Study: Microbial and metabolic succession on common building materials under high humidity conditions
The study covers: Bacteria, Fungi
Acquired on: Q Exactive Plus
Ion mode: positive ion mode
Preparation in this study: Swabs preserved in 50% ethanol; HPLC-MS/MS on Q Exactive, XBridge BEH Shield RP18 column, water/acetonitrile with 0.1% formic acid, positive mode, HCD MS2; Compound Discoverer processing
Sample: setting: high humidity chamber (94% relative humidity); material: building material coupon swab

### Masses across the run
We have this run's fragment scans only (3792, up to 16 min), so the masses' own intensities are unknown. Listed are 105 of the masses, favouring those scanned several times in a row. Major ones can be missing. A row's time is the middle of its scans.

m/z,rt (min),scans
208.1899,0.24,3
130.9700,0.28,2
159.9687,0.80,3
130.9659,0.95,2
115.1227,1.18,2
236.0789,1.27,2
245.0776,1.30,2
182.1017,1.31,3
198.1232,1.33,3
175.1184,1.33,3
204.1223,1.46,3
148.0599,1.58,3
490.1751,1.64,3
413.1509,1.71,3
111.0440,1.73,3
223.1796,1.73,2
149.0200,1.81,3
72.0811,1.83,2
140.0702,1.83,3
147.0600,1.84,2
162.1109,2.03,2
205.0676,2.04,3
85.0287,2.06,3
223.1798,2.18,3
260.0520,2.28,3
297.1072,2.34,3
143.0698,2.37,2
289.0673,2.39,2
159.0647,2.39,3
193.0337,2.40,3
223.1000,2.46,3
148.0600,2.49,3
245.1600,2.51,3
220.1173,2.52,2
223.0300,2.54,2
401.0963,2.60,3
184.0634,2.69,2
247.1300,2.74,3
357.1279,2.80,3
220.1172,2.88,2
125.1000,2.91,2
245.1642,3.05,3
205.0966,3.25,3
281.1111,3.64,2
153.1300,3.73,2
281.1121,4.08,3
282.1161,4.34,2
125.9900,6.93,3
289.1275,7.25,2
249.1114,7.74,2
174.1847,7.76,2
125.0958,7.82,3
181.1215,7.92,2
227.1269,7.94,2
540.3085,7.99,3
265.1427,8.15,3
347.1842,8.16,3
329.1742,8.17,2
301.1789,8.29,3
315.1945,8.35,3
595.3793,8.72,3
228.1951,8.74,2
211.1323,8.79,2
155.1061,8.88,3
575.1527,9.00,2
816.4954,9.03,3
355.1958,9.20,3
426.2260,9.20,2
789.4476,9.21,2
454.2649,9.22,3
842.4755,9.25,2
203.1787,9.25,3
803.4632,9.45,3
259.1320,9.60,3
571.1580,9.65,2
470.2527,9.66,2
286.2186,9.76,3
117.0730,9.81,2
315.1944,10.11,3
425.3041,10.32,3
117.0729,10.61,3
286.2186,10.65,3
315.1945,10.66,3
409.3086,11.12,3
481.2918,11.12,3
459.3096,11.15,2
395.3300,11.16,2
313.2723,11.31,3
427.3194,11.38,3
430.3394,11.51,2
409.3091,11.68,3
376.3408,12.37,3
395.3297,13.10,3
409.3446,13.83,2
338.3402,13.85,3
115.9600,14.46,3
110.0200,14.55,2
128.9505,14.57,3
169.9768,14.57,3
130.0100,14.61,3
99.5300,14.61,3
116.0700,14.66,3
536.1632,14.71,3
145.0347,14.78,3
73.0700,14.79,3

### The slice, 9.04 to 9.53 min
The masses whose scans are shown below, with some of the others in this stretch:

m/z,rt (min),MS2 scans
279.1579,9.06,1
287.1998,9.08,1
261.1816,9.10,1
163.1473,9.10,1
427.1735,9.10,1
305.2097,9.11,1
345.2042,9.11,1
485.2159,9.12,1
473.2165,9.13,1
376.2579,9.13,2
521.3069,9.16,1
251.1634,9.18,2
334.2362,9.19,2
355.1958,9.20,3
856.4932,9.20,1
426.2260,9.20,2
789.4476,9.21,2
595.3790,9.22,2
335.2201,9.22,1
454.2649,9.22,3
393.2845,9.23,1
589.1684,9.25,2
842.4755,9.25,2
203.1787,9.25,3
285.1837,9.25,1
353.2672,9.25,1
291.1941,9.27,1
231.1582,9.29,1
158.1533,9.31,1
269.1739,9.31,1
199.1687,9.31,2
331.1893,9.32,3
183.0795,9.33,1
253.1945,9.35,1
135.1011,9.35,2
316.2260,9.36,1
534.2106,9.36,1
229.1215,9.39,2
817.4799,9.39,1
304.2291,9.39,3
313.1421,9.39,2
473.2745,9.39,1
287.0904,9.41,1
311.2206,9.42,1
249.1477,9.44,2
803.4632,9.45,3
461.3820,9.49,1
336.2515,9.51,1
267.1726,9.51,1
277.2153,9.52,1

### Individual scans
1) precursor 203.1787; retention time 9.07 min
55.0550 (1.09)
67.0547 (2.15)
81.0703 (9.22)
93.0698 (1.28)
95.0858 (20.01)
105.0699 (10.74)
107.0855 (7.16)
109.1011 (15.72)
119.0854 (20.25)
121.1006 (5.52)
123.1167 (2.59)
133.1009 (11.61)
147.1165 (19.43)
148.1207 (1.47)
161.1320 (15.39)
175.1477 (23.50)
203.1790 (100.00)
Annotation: Ion formula C15H23+; adduct and structure open. Estimated probability 1.00.
Peak formulas, by exact mass: 55.0550: C4H7+ | 67.0547: C5H7+ | 81.0703: C6H9+ | 93.0698: C7H9+ | 95.0858: C7H11+ | 105.0699: C8H9+ (loss of C7H14) | 107.0855: C8H11+ (loss of C7H12) | 109.1011: C8H13+ (loss of C7H10) | 119.0854: C9H11+ (loss of C6H12) | 121.1006: C9H13+ (loss of C6H10) | 123.1167: C9H15+ (loss of C6H8) | 133.1009: C10H13+ (loss of C5H10) | 147.1165: C11H15+ (loss of C4H8) | 161.1320: C12H17+ (loss of C3H6) | 175.1477: C13H19+ (loss of C2H4) | 203.1790: C15H23+ precursor

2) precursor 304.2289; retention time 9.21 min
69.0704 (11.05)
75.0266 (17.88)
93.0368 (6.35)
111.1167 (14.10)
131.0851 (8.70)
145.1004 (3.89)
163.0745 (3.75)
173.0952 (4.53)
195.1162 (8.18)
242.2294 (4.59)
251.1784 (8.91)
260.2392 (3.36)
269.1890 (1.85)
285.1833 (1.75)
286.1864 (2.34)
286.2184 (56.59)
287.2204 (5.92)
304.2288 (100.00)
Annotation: Mass differences fit H2O to 286.2184. Fragments with one fitting formula: 111.1167 C8H15+, 69.0704 C5H9+. Formula: undetermined. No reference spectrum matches.

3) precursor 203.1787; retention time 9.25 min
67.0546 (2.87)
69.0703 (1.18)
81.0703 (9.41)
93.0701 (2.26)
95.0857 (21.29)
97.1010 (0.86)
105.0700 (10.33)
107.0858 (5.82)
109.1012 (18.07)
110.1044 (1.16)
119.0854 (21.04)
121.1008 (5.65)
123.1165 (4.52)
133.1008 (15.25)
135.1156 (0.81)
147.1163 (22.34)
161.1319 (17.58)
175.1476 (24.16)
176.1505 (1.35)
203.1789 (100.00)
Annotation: Ion formula C15H23+; adduct and structure open. Estimated probability 1.00.
Peak formulas, by exact mass: 67.0546: C5H7+ | 69.0703: C5H9+ | 81.0703: C6H9+ | 93.0701: C7H9+ | 95.0857: C7H11+ | 105.0700: C8H9+ (loss of C7H14) | 107.0858: C8H11+ (loss of C7H12) | 109.1012: C8H13+ (loss of C7H10) | 119.0854: C9H11+ (loss of C6H12) | 121.1008: C9H13+ (loss of C6H10) | 123.1165: C9H15+ (loss of C6H8) | 133.1008: C10H13+ (loss of C5H10) | 147.1163: C11H15+ (loss of C4H8) | 161.1319: C12H17+ (loss of C3H6) | 175.1476: C13H19+ (loss of C2H4) | 203.1789: C15H23+ precursor

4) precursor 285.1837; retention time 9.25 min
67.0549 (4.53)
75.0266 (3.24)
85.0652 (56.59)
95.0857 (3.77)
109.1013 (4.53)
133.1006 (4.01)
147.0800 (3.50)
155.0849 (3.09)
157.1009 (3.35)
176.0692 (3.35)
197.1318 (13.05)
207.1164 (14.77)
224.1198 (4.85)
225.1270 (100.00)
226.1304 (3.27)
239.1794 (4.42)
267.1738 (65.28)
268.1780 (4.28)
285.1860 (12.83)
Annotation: Ion formula C19H25O2+; adduct and structure open. Estimated probability 1.00.
Peak formulas, by exact mass: 67.0549: C5H7+ | 85.0652: C5H9O+ | 109.1013: C8H13+ | 133.1006: C10H13+ | 197.1318: C15H17+ (loss of C4H8O2) | 207.1164: C16H15+ | 225.1270: C16H17O+ (loss of C3H8O) | 239.1794: C18H23+ (loss of CH2O2) | 267.1738: C19H23O+ (loss of H2O) | 285.1860: C19H25O2+ precursor

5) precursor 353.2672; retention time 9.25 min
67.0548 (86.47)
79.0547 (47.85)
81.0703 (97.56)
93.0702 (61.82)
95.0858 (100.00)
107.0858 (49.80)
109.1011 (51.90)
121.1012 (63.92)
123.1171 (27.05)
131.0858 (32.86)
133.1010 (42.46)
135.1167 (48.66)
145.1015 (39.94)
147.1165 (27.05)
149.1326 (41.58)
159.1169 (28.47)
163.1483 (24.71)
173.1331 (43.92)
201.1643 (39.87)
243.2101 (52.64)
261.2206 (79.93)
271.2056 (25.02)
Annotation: Lipid MG 18:3 (C21H36O4, [M+H]+); chains and positions are not fixed. Estimated probability 0.92.
Peak formulas, by exact mass: 67.0548: C5H7+ | 79.0547: C6H7+ | 81.0703: C6H9+ | 93.0702: C7H9+ | 95.0858: C7H11+ | 107.0858: C8H11+ | 109.1011: C8H13+ | 121.1012: C9H13+ | 123.1171: C9H15+ | 131.0858: C10H11+ | 133.1010: C10H13+ | 135.1167: C10H15+ | 145.1015: C11H13+ | 147.1165: C11H15+ | 149.1326: C11H17+ | 159.1169: C12H15+ | 163.1483: C12H19+ | 173.1331: C13H17+ | 243.2101: C18H27+ | 261.2206: C18H29O+ (loss of C3H8O3) | 271.2056: C19H27O+

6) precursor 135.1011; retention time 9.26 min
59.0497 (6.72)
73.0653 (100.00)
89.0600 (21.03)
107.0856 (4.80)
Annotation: Likely 2-(2-Ethoxyethoxy)ethanol, CCOCCOCCO (C6H14O3, [M+H]+). Estimated probability 0.80.
Peak formulas, by exact mass: 59.0497: C3H7O+ (loss of C3H8O2) | 73.0653: C4H9O+ (loss of C2H6O2) | 89.0600: C4H9O2+ (loss of C2H6O)
Possible structures for C6H14O3 [M+H]+ (probability): 2-(2-Ethoxyethoxy)ethanol, CCOCCOCCO: 0.80 | not listed: 0.20

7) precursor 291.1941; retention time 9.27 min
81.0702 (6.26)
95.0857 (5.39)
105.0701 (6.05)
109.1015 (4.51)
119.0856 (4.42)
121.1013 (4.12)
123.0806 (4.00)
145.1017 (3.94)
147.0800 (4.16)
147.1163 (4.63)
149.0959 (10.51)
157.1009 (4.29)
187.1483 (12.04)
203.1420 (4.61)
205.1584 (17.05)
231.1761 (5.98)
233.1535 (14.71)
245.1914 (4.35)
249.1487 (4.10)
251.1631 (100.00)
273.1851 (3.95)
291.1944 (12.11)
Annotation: Ion formula C18H27O3+; adduct and structure open. Estimated probability 0.97.
Peak formulas, by exact mass: 81.0702: C6H9+ | 95.0857: C7H11+ | 105.0701: C8H9+ | 109.1015: C8H13+ | 119.0856: C9H11+ | 121.1013: C9H13+ | 123.0806: C8H11O+ | 147.0800: C10H11O+ | 147.1163: C11H15+ | 149.0959: C10H13O+ | 157.1009: C12H13+ | 187.1483: C14H19+ | 203.1420: C14H19O+ (loss of C4H8O2) | 205.1584: C14H21O+ (loss of C4H6O2) | 233.1535: C15H21O2+ (loss of C3H6O) | 249.1487: C15H21O3+ (loss of C3H6) | 251.1631: C15H23O3+ (loss of C3H4) | 291.1944: C18H27O3+ precursor

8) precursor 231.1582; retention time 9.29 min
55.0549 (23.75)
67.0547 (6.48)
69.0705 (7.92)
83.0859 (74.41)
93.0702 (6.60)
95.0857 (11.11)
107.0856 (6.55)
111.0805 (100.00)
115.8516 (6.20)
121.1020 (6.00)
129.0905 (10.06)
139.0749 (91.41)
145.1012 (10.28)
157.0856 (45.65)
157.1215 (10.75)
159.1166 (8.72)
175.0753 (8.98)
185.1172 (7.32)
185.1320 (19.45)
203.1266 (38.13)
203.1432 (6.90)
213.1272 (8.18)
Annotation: [M+H]+ of C12H22O4; best candidate, uncertain: Diethyl suberate, CCOC(=O)CCCCCCC(=O)OCC. Estimated probability 0.54. Likely class: Fatty Acyls.
Peak formulas, by exact mass: 55.0549: C4H7+ | 67.0547: C5H7+ | 69.0705: C5H9+ | 83.0859: C6H11+ | 93.0702: C7H9+ | 95.0857: C7H11+ | 107.0856: C8H11+ | 111.0805: C7H11O+ | 121.1020: C9H13+ | 129.0905: C7H13O2+ | 145.1012: C11H13+ | 157.0856: C8H13O3+ (loss of C4H10O) | 157.1215: C9H17O2+ (loss of C3H6O2) | 159.1166: C12H15+ | 185.1172: C10H17O3+ (loss of C2H6O) | 203.1266: C10H19O4+ (loss of C2H4)
Possible structures for C12H22O4 [M+H]+ (probability): Diethyl suberate, CCOC(=O)CCCCCCC(=O)OCC: 0.54 | not listed: 0.46

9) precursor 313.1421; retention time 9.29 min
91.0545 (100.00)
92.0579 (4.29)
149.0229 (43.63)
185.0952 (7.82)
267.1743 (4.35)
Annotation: Ion formula C19H21O4+; adduct and structure open. Estimated probability 1.00. Likely class: Benzene and substituted derivatives.
Peak formulas, by exact mass: 91.0545: C7H7+ | 149.0229: C8H5O3+ | 185.0952: C13H13O+

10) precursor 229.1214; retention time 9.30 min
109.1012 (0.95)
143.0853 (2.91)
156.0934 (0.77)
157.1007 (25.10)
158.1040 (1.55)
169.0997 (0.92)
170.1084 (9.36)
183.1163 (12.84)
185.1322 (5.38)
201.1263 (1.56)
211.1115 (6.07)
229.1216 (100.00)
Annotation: Ion formula C15H17O2+; adduct and structure open. Estimated probability 1.00.
Peak formulas, by exact mass: 143.0853: C11H11+ (loss of C4H6O2) | 157.1007: C12H13+ (loss of C3H4O2) | 170.1084: C13H14+• | 183.1163: C14H15+ (loss of CH2O2) | 185.1322: C14H17+ (loss of CO2) | 201.1263: C14H17O+ (loss of CO) | 211.1115: C15H15O+ (loss of H2O) | 229.1216: C15H17O2+ precursor

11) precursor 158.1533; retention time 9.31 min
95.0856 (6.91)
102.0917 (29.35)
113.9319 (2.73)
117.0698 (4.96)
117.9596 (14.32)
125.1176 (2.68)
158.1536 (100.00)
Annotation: Ion C9H20NO+, likely [M+H]+ of C9H19NO; structure open. Estimated probability 0.87.
Peak formulas, by exact mass: 95.0856: C7H11+ | 102.0917: C5H12NO+ (loss of C4H8) | 158.1536: C9H20NO+ precursor

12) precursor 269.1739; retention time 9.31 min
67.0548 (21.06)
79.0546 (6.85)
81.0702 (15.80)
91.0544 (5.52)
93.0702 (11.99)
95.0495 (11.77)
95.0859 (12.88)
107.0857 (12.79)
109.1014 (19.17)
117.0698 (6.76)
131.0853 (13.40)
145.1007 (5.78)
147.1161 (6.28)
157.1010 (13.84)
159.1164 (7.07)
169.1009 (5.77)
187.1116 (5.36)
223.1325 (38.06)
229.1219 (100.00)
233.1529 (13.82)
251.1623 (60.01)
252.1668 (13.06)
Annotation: Ion formula C15H25O4+; adduct and structure open. Estimated probability 0.98.
Peak formulas, by exact mass: 67.0548: C5H7+ | 79.0546: C6H7+ | 81.0702: C6H9+ | 91.0544: C7H7+ | 93.0702: C7H9+ | 95.0495: C6H7O+ | 95.0859: C7H11+ | 107.0857: C8H11+ | 109.1014: C8H13+ | 117.0698: C9H9+ | 131.0853: C10H11+ | 145.1007: C11H13+ | 147.1161: C11H15+ | 157.1010: C12H13+ | 159.1164: C12H15+ | 169.1009: C13H13+ | 187.1116: C13H15O+ | 223.1325: C13H19O3+ (loss of C2H6O) | 233.1529: C15H21O2+ (loss of 2 H2O)

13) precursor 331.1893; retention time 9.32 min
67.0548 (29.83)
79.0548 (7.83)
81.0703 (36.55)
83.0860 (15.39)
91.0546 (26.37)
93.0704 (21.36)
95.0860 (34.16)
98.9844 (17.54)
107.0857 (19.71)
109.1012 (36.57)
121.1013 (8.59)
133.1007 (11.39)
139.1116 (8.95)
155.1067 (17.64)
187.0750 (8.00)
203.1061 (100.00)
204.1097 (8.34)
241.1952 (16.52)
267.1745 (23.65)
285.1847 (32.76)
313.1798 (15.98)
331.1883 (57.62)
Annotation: Ion formula C20H27O4+; adduct and structure open. Estimated probability 1.00.
Peak formulas, by exact mass: 67.0548: C5H7+ | 79.0548: C6H7+ | 81.0703: C6H9+ | 83.0860: C6H11+ | 91.0546: C7H7+ | 93.0704: C7H9+ | 95.0860: C7H11+ | 107.0857: C8H11+ | 109.1012: C8H13+ | 121.1013: C9H13+ | 133.1007: C10H13+ | 139.1116: C9H15O+ | 155.1067: C9H15O2+ | 187.0750: C12H11O2+ | 203.1061: C13H15O2+ | 241.1952: C18H25+ (loss of C2H2O4) | 267.1745: C19H23O+ (loss of CH2O2 + H2O) | 285.1847: C19H25O2+ (loss of CH2O2) | 313.1798: C20H25O3+ (loss of H2O) | 331.1883: C20H27O4+ precursor

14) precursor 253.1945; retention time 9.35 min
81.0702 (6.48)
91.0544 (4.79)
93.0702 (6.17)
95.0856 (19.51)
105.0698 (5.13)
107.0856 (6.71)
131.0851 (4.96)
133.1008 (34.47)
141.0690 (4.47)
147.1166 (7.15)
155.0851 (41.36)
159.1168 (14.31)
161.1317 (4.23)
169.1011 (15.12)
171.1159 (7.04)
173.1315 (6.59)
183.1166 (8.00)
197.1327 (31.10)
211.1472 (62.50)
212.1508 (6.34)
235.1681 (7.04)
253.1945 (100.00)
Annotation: Ion formula C19H25+; adduct and structure open. Estimated probability 1.00.
Peak formulas, by exact mass: 81.0702: C6H9+ | 91.0544: C7H7+ | 93.0702: C7H9+ | 95.0856: C7H11+ | 105.0698: C8H9+ | 107.0856: C8H11+ | 131.0851: C10H11+ | 133.1008: C10H13+ | 141.0690: C11H9+ | 147.1166: C11H15+ | 155.0851: C12H11+ (loss of C7H14) | 159.1168: C12H15+ (loss of C7H10) | 161.1317: C12H17+ (loss of C7H8) | 169.1011: C13H13+ (loss of C6H12) | 171.1159: C13H15+ (loss of C6H10) | 173.1315: C13H17+ (loss of C6H8) | 183.1166: C14H15+ (loss of C5H10) | 197.1327: C15H17+ (loss of C4H8) | 211.1472: C16H19+ (loss of C3H6) | 253.1945: C19H25+ precursor

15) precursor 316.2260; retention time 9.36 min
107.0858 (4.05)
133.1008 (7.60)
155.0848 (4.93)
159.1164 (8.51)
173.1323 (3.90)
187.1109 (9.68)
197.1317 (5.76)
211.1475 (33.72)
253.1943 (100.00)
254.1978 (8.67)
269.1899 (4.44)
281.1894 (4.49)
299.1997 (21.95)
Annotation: Ion formula C20H30NO2+; adduct and structure open. Estimated probability 1.00.
Peak formulas, by exact mass: 107.0858: C8H11+ | 133.1008: C10H13+ | 155.0848: C12H11+ | 159.1164: C12H15+ | 187.1109: C13H15O+ | 197.1317: C15H17+ | 211.1475: C16H19+ | 253.1943: C19H25+ (loss of CH5NO2) | 269.1899: C19H25O+ (loss of CH5NO) | 281.1894: C20H25O+ (loss of H2O + NH3) | 299.1997: C20H27O2+ (loss of NH3)

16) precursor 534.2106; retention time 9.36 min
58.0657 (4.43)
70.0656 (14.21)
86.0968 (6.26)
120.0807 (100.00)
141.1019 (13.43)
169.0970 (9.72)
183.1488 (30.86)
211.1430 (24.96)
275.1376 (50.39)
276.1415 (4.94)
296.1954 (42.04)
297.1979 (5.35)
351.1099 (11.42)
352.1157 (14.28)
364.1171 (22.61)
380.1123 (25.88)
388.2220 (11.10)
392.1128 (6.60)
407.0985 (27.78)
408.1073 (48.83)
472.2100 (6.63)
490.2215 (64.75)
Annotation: Mass differences fit CO2 to 490.2215. Fragments with one fitting formula: 169.0970 C8H13N2O2+, 141.1019 C7H13N2O+, 120.0807 C8H10N+, 86.0968 C5H12N+, 70.0656 C4H8N+. Commonly read as 120.0807 (phenylalanine immonium), though other structures fit. Formula: undetermined. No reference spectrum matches.

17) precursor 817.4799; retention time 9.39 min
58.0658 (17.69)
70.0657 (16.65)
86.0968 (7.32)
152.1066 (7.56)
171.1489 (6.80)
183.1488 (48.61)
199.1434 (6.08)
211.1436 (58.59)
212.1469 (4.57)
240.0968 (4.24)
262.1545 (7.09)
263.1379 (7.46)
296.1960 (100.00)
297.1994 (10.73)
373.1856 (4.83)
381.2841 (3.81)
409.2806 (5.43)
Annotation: Fragments with one fitting formula: 171.1489 C9H19N2O+, 152.1066 C9H14NO+, 86.0968 C5H12N+, 70.0657 C4H8N+. Commonly read as 70.0657 (proline immonium), though other structures fit. Formula: undetermined. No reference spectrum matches.

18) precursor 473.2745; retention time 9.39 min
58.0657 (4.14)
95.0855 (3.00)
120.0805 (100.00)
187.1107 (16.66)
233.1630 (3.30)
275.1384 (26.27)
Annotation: Fragments with one fitting formula: 120.0805 C8H10N+. Commonly read as 120.0805 (phenylalanine immonium), though other structures fit. Candidate ion formulas, none certain: C25H37N4O5+ 0.20. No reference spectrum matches.

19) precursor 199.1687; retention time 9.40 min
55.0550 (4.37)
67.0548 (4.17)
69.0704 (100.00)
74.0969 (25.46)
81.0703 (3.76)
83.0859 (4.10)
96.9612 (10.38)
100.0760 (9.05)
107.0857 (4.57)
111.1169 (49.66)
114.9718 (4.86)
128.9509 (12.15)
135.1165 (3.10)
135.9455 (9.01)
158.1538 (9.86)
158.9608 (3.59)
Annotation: Ion C12H23O2+, likely [M+H]+ of C12H22O2; structure open. Estimated probability 0.89.
Peak formulas, by exact mass: 55.0550: C4H7+ | 67.0548: C5H7+ | 69.0704: C5H9+ | 83.0859: C6H11+ | 107.0857: C8H11+ | 111.1169: C8H15+ (loss of C4H8O2)

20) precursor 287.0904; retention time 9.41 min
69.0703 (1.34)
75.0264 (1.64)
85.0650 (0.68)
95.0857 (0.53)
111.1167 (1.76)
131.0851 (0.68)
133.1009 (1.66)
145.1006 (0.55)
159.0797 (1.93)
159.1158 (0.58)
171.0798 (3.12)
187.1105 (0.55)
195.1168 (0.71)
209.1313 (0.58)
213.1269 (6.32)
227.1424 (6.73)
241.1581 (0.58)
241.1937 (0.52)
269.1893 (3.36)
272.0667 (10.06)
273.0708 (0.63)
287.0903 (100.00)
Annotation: Ion C16H15O5+, likely [M+H]+ of C16H14O5; structure open.

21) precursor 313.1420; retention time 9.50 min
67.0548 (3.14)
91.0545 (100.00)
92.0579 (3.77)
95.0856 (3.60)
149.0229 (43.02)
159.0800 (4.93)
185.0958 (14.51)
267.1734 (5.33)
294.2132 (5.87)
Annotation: [M+H]+ of C19H20O4; a weak lead is Benzyl butyl phthalate, CCCCOC(=O)c1ccccc1C(=O)OCc1ccccc1 or something close to it. Estimated probability 0.52.
Peak formulas, by exact mass: 91.0545: C7H7+ | 149.0229: C8H5O3+ | 159.0800: C11H11O+ | 185.0958: C13H13O+

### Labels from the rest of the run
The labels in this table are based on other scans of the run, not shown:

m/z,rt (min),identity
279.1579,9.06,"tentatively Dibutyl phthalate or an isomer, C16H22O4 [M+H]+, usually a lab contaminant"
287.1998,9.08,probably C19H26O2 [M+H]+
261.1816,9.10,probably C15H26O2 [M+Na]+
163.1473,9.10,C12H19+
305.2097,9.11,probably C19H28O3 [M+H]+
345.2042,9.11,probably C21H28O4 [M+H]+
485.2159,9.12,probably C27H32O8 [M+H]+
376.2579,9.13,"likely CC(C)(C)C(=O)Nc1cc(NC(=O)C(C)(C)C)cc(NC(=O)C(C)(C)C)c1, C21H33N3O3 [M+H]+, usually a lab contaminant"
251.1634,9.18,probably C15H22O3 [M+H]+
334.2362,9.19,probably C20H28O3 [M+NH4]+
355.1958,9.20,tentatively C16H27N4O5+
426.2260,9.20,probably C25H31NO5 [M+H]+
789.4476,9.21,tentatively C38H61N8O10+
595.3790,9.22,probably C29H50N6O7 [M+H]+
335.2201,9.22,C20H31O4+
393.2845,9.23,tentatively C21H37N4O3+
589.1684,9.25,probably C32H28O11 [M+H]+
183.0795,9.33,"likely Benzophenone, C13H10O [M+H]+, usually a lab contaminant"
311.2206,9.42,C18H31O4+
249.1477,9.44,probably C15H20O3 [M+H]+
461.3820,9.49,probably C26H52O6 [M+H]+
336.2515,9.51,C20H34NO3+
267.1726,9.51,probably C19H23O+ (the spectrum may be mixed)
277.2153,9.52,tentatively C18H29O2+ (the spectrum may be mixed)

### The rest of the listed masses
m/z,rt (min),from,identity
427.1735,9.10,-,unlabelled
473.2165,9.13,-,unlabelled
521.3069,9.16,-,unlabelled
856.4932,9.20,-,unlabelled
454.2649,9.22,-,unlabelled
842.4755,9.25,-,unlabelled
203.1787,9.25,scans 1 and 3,C15H23+
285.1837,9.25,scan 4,C19H25O2+
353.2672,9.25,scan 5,"MG 18:3, C21H36O4 [M+H]+"
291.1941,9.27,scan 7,C18H27O3+
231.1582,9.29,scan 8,"tentatively Diethyl suberate, C12H22O4 [M+H]+"
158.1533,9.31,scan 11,probably C9H19NO [M+H]+
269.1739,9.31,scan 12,C15H25O4+
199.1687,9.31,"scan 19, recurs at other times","probably C12H22O2 [M+H]+ (perhaps background, or a peak's tail)"
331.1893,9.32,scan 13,C20H27O4+
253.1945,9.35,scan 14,C19H25+
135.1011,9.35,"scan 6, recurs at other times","likely 2-(2-Ethoxyethoxy)ethanol, C6H14O3 [M+H]+, usually a lab contaminant (perhaps background, or a peak's tail)"
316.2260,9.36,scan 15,C20H30NO2+
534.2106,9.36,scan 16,unlabelled
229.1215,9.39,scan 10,C15H17O2+
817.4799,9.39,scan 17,unlabelled
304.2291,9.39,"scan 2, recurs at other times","unlabelled (perhaps background, or a peak's tail)"
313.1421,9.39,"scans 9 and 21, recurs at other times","tentatively Benzyl butyl phthalate or an isomer, C19H20O4 [M+H]+, usually a lab contaminant (perhaps background, or a peak's tail)"
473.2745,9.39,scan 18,unlabelled
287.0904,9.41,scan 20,probably C16H14O5 [M+H]+
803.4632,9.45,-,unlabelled